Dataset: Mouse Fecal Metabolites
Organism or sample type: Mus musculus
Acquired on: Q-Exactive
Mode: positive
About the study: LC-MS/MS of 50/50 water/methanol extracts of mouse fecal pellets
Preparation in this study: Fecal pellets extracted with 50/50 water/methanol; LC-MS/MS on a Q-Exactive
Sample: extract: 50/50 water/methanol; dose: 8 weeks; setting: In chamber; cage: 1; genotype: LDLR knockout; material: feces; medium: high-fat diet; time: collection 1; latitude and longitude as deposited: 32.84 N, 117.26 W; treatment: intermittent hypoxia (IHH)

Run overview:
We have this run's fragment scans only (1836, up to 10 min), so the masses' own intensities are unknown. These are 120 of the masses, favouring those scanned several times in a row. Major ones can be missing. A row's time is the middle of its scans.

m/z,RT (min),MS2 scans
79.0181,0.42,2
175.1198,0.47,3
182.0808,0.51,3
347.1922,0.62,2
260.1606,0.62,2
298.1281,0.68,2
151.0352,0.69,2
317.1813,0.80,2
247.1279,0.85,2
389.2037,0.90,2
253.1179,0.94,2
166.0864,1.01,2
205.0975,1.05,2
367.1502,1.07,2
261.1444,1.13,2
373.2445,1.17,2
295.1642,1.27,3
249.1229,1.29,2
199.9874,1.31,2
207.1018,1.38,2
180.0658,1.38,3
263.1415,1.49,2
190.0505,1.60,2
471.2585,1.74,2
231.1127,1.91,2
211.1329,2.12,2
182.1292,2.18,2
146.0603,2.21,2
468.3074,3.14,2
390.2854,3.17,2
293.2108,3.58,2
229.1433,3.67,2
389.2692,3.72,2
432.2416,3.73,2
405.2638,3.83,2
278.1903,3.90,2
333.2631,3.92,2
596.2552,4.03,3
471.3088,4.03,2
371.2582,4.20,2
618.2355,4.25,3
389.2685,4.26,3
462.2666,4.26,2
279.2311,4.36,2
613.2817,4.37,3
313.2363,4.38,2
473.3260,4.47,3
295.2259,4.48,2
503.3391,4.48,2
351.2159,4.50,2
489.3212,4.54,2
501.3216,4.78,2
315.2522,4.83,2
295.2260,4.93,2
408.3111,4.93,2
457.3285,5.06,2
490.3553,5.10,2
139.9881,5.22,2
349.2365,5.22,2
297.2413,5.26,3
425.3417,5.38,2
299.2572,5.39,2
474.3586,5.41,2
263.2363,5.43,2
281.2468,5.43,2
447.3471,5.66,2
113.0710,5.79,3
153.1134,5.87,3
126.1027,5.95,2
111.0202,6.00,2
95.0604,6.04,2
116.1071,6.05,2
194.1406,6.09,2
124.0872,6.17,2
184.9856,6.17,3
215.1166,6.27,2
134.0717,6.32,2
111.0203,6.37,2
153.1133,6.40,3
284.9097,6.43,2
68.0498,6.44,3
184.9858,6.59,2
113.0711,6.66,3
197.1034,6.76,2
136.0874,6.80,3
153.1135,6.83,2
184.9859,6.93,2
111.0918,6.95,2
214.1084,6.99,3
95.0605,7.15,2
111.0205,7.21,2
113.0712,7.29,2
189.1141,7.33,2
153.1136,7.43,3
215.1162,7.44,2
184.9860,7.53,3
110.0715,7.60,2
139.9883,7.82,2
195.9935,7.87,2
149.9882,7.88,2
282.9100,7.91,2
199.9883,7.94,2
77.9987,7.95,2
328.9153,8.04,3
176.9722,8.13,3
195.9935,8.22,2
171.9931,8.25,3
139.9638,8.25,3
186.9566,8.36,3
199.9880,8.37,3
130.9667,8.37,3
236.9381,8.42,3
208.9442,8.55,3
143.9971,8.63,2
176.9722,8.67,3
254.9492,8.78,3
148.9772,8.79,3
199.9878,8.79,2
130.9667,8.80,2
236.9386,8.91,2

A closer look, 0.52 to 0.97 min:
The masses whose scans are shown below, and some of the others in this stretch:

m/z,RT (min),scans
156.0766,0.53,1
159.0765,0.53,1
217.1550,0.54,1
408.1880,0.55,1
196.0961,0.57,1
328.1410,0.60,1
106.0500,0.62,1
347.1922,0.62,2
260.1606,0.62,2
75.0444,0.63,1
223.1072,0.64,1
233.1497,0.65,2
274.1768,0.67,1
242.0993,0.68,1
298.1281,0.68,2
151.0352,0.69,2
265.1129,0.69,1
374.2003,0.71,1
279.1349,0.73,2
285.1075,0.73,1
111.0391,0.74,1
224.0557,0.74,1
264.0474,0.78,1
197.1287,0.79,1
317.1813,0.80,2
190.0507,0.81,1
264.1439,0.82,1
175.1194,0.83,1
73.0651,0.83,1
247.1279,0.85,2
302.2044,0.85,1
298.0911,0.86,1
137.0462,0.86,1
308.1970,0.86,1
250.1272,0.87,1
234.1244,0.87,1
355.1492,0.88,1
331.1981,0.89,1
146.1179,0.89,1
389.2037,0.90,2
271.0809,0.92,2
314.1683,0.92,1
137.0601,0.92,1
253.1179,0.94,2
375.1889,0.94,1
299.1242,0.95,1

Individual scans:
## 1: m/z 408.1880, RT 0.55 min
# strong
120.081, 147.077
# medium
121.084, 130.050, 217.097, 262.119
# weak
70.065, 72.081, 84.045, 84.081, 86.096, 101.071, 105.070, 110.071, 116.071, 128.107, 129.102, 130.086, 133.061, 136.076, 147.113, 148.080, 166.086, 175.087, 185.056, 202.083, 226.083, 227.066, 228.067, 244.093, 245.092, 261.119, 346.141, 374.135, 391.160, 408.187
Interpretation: Likely Phe-Asn-Gln, NC(=O)CCC(NC(=O)C(CC(N)=O)NC(=O)C(N)Cc1ccccc1)C(=O)O or a close isomer (C18H25N5O6, [M+H]+). Confidence 0.75. Likely class: Polypeptides.
Fragment ions:
  408.187 C18H26N5O6+ precursor
  262.119 C13H16N3O3+
  261.119 C9H17N4O5+
  245.092 C13H13N2O3+
  244.093 C9H14N3O5+
  227.066 C9H11N2O5+
  226.083 C9H12N3O4+
  217.097 C12H13N2O2+
  166.086 C9H12NO2+
  147.077 C5H11N2O3+
  136.076 C8H10NO+
  133.061 C4H9N2O3+
  130.050 C5H8NO3+
  120.081 C8H10N+
  101.071 C4H9N2O+
  86.096 C5H12N+
  84.081 C5H10N+
  84.045 C4H6NO+

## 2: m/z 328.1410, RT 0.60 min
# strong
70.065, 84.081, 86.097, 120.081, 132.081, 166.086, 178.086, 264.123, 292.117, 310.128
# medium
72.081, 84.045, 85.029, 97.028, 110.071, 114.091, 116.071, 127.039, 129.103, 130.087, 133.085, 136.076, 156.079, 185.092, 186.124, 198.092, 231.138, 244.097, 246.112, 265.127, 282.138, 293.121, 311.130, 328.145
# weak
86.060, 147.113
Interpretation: C15H22NO7+; most likely C15H21NO7 as [M+H]+. No structure assigned. Confidence 0.80.
Fragment ions:
  310.128 C15H20NO6+
  292.117 C15H18NO5+
  264.123 C14H18NO4+
  246.112 C14H16NO3+
  244.097 C14H14NO3+
  198.092 C13H12NO+
  178.086 C10H12NO2+
  166.086 C9H12NO2+
  136.076 C8H10NO+
  132.081 C9H10N+
  130.087 C6H12NO2+
  127.039 C6H7O3+
  120.081 C8H10N+
  116.071 C5H10NO2+
  114.091 C6H12NO+
  97.028 C5H5O2+
  86.097 C5H12N+
  86.060 C4H8NO+
  85.029 C4H5O2+
  84.081 C5H10N+
  84.045 C4H6NO+
  72.081 C4H10N+
  70.065 C4H8N+

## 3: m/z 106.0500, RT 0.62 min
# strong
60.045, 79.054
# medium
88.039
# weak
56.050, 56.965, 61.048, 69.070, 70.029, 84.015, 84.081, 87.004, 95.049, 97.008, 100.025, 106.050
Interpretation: [M+H]+ of C3H7NO3, probably SERINE, NC(CO)C(=O)O. Confidence 0.79. Likely class: Carboxylic acids and derivatives. This scan alone may not settle the call.
Ranked candidates for C3H7NO3 [M+H]+:
  SERINE, NC(CO)C(=O)O: 79%
  none of these: 21%
Fragment ions:
  106.050 C3H8NO3+ precursor
  88.039 C3H6NO2+
  60.045 C2H6NO+

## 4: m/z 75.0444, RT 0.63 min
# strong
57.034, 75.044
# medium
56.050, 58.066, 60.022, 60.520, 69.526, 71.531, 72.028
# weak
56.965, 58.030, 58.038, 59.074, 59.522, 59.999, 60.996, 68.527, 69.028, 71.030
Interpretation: C3H7O2+; most likely C3H6O2 as [M+H]+. No structure assigned. Confidence 0.96.
Ranked candidates for C3H6O2 [M+H]+:
  Hydroxyacetone, CC(=O)CO: 24%
  propionate, CCC(=O)O: 10%
  Reuterin, O=CCCO: 7%
  oxido(propylidene)oxidanium, CCC=[O+][O-]: 4%
  none of these: 55%
Fragment ions:
  75.044 C3H7O2+ precursor
  57.034 C3H5O+

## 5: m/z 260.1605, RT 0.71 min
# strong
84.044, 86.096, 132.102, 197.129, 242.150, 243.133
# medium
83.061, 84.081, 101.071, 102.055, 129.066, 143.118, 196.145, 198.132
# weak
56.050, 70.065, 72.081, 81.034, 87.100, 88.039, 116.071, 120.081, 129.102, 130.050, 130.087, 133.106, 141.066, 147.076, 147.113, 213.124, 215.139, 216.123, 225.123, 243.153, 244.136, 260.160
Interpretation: Tentatively Gln-Leu, CC(C)CC(NC(=O)C(N)CCC(N)=O)C(=O)O or a related isomer (C11H21N3O4, [M+H]+). Confidence 0.53. Likely class: Carboxylic acids and derivatives.
Fragment ions:
  260.160 C11H22N3O4+ precursor
  243.133 C11H19N2O4+
  242.150 C11H20N3O3+
  225.123 C11H17N2O3+
  216.123 C10H18NO4+
  197.129 C10H17N2O2+
  196.145 C10H18N3O+
  147.113 C6H15N2O2+
  147.076 C5H11N2O3+
  143.118 C7H15N2O+
  141.066 C6H9N2O2+
  132.102 C6H14NO2+
  130.087 C6H12NO2+
  130.050 C5H8NO3+
  129.102 C6H13N2O+
  129.066 C5H9N2O2+
  102.055 C4H8NO2+
  101.071 C4H9N2O+
  86.096 C5H12N+
  84.081 C5H10N+
  84.044 C4H6NO+
  83.061 C4H7N2+
  72.081 C4H10N+
  70.065 C4H8N+

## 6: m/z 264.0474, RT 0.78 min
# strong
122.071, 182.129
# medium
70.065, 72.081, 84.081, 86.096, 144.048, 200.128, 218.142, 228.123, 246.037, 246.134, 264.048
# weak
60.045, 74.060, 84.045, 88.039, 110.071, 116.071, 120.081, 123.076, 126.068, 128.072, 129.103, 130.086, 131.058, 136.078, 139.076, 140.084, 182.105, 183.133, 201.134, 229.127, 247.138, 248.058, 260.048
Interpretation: Ion formula probably C10H11NNaO6+.

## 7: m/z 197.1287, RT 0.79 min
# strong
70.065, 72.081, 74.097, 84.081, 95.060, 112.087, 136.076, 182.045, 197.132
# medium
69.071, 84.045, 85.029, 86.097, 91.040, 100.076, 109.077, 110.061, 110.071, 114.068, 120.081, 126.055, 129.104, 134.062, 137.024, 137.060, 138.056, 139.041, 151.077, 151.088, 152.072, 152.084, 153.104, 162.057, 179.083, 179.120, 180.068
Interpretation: Candidate ion formulas, none certain: C10H17N2O2+ 0.68. Under C10H17N2O2+: fragments: 152.072 C8H10NO2+, 151.077 C9H11O2+, 138.056 C7H8NO2+, 137.060 C8H9O2+, 136.076 C8H10NO+, 134.062 C8H8NO+, 129.104 C6H13N2O+, 126.055 C6H8NO2+, 120.081 C8H10N+, 110.061 C6H8NO+, 109.077 C6H9N2+, 100.076 C5H10NO+, 95.060 C5H7N2+, 86.097 C5H12N+, 85.029 C4H5O2+, 84.081 C5H10N+, 84.045 C4H6NO+, 74.097 C4H12N+, 72.081 C4H10N+, 70.065 C4H8N+, 69.071 C5H9+. Losses from the precursor: C2H7N to 152.072, C2H6O to 151.088, C3H9N to 138.056.

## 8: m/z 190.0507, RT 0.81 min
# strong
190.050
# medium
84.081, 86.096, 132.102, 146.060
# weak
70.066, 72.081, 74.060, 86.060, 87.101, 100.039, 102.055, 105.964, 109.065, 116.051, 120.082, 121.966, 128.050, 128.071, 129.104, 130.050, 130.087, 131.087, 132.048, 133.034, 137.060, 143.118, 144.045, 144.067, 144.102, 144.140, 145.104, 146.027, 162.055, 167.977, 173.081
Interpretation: Losses from the precursor: CO to 162.055, CO2 to 146.060, CH2O2 to 144.045. Fragments with one fitting formula: 128.050 C9H6N+.

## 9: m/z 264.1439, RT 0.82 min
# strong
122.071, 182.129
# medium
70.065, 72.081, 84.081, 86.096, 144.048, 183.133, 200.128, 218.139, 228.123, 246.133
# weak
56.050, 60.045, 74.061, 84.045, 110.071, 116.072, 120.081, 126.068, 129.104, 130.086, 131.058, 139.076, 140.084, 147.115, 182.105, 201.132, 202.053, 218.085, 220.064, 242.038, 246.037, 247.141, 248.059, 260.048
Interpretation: Ion formula probably C11H22NO6+. Confidence 0.89.
Fragment ions:
  246.133 C11H20NO5+
  228.123 C11H18NO4+
  218.139 C10H20NO4+
  200.128 C10H18NO3+
  130.086 C6H12NO2+
  120.081 C8H10N+
  116.072 C5H10NO2+
  86.096 C5H12N+
  84.081 C5H10N+
  84.045 C4H6NO+
  74.061 C3H8NO+
  72.081 C4H10N+
  70.065 C4H8N+
  60.045 C2H6NO+

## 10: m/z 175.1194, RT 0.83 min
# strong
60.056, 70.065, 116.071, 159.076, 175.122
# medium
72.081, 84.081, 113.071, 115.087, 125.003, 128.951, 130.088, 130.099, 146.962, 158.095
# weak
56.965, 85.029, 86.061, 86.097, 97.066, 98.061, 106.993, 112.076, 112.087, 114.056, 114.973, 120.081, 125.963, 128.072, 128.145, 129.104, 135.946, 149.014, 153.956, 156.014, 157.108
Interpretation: Losses from the precursor: CH3NO to 130.099. Fragments with one fitting formula: 116.071 C5H10NO2+, 115.087 C5H11N2O+, 114.056 C5H8NO2+, 113.071 C5H9N2O+, 98.061 C5H8NO+, 86.097 C5H12N+, 84.081 C5H10N+, 72.081 C4H10N+, 70.065 C4H8N+.

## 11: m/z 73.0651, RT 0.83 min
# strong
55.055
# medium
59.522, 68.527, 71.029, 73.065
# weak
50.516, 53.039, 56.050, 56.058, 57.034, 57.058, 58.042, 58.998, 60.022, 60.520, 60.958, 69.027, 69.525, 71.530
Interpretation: C4H9O+; most likely C4H8O as [M+H]+. No structure assigned. Confidence 0.99. Likely class: Organooxygen compounds.
Ranked candidates for C4H8O [M+H]+:
  2-methylpropanal, CC(C)C=O: 39%
  Butanone, CCC(C)=O: 11%
  none of these: 50%
Fragment ions:
  73.065 C4H9O+ precursor
  55.055 C4H7+

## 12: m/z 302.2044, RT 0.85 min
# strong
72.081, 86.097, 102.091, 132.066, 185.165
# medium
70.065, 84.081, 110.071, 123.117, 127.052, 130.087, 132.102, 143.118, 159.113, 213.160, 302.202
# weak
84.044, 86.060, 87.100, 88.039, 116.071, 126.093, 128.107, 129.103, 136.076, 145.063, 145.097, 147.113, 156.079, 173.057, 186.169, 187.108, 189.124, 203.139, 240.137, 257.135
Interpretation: C14H28N3O4+; most likely C14H27N3O4 as [M+H]+. No structure assigned. This scan alone may not settle the call. Confidence 0.80.
Fragment ions:
  213.160 C11H21N2O2+
  203.139 C9H19N2O3+
  189.124 C8H17N2O3+
  187.108 C8H15N2O3+
  185.165 C10H21N2O+
  173.057 C6H9N2O4+
  159.113 C7H15N2O2+
  147.113 C6H15N2O2+
  145.097 C6H13N2O2+
  143.118 C7H15N2O+
  136.076 C8H10NO+
  132.102 C6H14NO2+
  132.066 C5H10NO3+
  130.087 C6H12NO2+
  129.103 C6H13N2O+
  128.107 C7H14NO+
  127.052 C5H7N2O2+
  123.117 C9H15+
  116.071 C5H10NO2+
  110.071 C5H8N3+
  102.091 C5H12NO+
  88.039 C3H6NO2+
  86.097 C5H12N+
  86.060 C4H8NO+
  84.081 C5H10N+
  84.044 C4H6NO+
  72.081 C4H10N+
  70.065 C4H8N+

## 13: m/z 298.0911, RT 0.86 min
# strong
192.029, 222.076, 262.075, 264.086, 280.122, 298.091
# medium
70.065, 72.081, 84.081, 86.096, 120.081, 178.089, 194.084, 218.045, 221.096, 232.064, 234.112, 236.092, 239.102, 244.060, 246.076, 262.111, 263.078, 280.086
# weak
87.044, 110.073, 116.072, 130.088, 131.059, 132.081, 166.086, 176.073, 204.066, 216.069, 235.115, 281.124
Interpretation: Losses from the precursor: 3 H2O to 244.060. Fragments with one fitting formula: 132.081 C9H10N+, 120.081 C8H10N+, 116.072 C5H10NO2+, 87.044 C4H7O2+, 86.096 C5H12N+, 84.081 C5H10N+, 72.081 C4H10N+, 70.065 C4H8N+.

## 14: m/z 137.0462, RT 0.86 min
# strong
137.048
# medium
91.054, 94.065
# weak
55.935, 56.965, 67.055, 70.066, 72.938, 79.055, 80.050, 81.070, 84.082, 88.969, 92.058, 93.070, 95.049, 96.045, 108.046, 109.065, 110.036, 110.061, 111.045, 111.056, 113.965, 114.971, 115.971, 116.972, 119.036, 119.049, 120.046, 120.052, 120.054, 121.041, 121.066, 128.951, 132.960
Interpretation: Losses from the precursor: H2O to 119.036, HCN to 110.036. Fragments with one fitting formula: 80.050 C5H6N+, 79.055 C6H7+, 70.066 C4H8N+, 67.055 C5H7+.

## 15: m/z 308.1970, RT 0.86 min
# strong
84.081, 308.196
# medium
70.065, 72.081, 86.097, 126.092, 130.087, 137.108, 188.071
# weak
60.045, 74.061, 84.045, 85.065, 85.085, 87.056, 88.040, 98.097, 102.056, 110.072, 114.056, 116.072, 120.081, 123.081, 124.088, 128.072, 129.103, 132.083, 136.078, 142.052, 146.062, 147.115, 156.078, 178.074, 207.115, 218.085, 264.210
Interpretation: C16H26N3O3+; most likely C16H25N3O3 as [M+H]+. No structure assigned. Confidence 0.73.
Fragment ions:
  308.196 C16H26N3O3+ precursor
  207.115 C11H15N2O2+
  156.078 C6H10N3O2+
  137.108 C8H13N2+
  130.087 C6H12NO2+
  129.103 C6H13N2O+
  128.072 C6H10NO2+
  126.092 C7H12NO+
  123.081 C8H11O+
  120.081 C8H10N+
  116.072 C5H10NO2+
  110.072 C5H8N3+
  102.056 C4H8NO2+
  98.097 C6H12N+
  88.040 C3H6NO2+
  86.097 C5H12N+
  85.065 C5H9O+
  84.081 C5H10N+
  84.045 C4H6NO+
  74.061 C3H8NO+
  72.081 C4H10N+
  70.065 C4H8N+
  60.045 C2H6NO+

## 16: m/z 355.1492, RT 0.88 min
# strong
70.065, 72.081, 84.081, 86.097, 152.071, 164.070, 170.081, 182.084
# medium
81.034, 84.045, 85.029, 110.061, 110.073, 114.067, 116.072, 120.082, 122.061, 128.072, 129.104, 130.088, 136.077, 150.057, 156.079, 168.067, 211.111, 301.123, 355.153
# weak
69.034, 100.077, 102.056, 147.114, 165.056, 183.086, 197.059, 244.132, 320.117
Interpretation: Ion formula probably C16H23N2O7+. This scan alone may not settle the call. Confidence 0.74.
Fragment ions:
  355.153 C16H23N2O7+ precursor
  244.132 C15H18NO2+
  211.111 C15H15O+
  197.059 C13H9O2+
  170.081 C8H12NO3+
  168.067 C8H10NO3+
  165.056 C9H9O3+
  164.070 C9H10NO2+
  152.071 C8H10NO2+
  147.114 C6H15N2O2+
  136.077 C8H10NO+
  128.072 C6H10NO2+
  122.061 C7H8NO+
  116.072 C5H10NO2+
  110.061 C6H8NO+
  102.056 C4H8NO2+
  100.077 C5H10NO+
  86.097 C5H12N+
  85.029 C4H5O2+
  84.081 C5H10N+
  84.045 C4H6NO+
  81.034 C5H5O+
  72.081 C4H10N+
  70.065 C4H8N+
  69.034 C4H5O+

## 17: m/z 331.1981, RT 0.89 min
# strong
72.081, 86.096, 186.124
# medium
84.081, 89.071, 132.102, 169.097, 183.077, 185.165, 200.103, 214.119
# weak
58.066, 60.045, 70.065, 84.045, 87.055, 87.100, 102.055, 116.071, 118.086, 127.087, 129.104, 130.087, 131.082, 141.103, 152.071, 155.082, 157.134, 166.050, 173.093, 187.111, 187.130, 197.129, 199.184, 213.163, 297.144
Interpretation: Tentatively Asn-Val-Val, CC(C)C(NC(=O)C(NC(=O)C(N)CC(N)=O)C(C)C)C(=O)O or a related isomer (C14H26N4O5, [M+H]+). Confidence 0.52. Likely class: Polypeptides.
Ranked candidates for C14H26N4O5 [M+H]+:
  Asn-Val-Val, CC(C)C(NC(=O)C(NC(=O)C(N)CC(N)=O)C(C)C)C(=O)O: 37%
  none of these: 63%
Fragment ions:
  214.119 C9H16N3O3+
  200.103 C8H14N3O3+
  186.124 C8H16N3O2+
  185.165 C10H21N2O+
  183.077 C8H11N2O3+
  169.097 C8H13N2O2+
  166.050 C8H8NO3+
  155.082 C7H11N2O2+
  152.071 C8H10NO2+
  141.103 C7H13N2O+
  132.102 C6H14NO2+
  131.082 C5H11N2O2+
  127.087 C6H11N2O+
  118.086 C5H12NO2+
  116.071 C5H10NO2+
  102.055 C4H8NO2+
  89.071 C3H9N2O+
  87.055 C3H7N2O+
  86.096 C5H12N+
  84.081 C5H10N+
  84.045 C4H6NO+
  72.081 C4H10N+
  70.065 C4H8N+
  58.066 C3H8N+

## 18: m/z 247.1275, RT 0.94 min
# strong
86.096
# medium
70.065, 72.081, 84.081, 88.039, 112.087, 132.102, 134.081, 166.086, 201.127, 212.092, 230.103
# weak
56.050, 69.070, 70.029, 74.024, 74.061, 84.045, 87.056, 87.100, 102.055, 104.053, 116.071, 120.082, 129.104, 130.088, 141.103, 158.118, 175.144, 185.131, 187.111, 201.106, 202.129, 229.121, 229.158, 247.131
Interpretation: C10H19N2O5+; most likely C10H18N2O5 as [M+H]+. No structure assigned. Confidence 0.96. Likely class: Carboxylic acids and derivatives.
Fragment ions:
  247.131 C10H19N2O5+ precursor
  230.103 C10H16NO5+
  212.092 C10H14NO4+
  175.144 C8H19N2O2+
  166.086 C9H12NO2+
  158.118 C8H16NO2+
  141.103 C7H13N2O+
  134.081 C5H12NO3+
  132.102 C6H14NO2+
  129.104 C6H13N2O+
  120.082 C8H10N+
  116.071 C5H10NO2+
  102.055 C4H8NO2+
  88.039 C3H6NO2+
  87.056 C3H7N2O+
  86.096 C5H12N+
  84.081 C5H10N+
  84.045 C4H6NO+
  74.061 C3H8NO+
  74.024 C2H4NO2+
  72.081 C4H10N+
  70.065 C4H8N+
  70.029 C3H4NO+
  69.070 C5H9+
  56.050 C3H6N+

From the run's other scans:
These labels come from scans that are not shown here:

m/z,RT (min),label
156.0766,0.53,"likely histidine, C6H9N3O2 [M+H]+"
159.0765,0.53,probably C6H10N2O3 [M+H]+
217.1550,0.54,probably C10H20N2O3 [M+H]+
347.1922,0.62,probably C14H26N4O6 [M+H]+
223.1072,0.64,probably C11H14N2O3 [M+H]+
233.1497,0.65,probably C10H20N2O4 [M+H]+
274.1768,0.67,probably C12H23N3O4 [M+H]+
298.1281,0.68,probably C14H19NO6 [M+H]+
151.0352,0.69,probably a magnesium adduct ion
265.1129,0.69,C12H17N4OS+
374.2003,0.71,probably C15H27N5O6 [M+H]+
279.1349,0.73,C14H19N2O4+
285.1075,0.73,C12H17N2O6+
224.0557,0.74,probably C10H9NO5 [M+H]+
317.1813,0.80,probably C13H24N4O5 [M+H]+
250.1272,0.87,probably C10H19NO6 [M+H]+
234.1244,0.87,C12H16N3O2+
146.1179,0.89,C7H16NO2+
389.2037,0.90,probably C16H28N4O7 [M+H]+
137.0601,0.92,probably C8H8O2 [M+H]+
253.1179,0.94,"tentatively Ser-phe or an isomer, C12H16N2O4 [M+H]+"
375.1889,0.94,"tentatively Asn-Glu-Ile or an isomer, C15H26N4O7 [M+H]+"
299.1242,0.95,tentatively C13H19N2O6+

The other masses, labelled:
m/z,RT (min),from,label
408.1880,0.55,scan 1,"likely Phe-Asn-Gln or an isomer, C18H25N5O6 [M+H]+"
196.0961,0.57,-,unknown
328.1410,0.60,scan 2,probably C15H21NO7 [M+H]+
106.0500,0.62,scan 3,"likely SERINE, C3H7NO3 [M+H]+"
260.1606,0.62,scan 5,"tentatively Gln-Leu or an isomer, C11H21N3O4 [M+H]+"
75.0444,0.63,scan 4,probably C3H6O2 [M+H]+
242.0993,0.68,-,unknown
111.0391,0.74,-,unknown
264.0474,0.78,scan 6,tentatively C10H11NNaO6+
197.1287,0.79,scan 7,unknown
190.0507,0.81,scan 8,unknown
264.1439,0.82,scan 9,tentatively C11H22NO6+
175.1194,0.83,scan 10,unknown
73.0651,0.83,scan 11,probably C4H8O [M+H]+
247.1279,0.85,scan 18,probably C10H18N2O5 [M+H]+
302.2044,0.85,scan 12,probably C14H27N3O4 [M+H]+
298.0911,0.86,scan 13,unknown
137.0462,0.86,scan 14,unknown
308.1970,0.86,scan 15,probably C16H25N3O3 [M+H]+
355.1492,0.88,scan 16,tentatively C16H23N2O7+
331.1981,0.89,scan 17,"tentatively Asn-Val-Val or an isomer, C14H26N4O5 [M+H]+"
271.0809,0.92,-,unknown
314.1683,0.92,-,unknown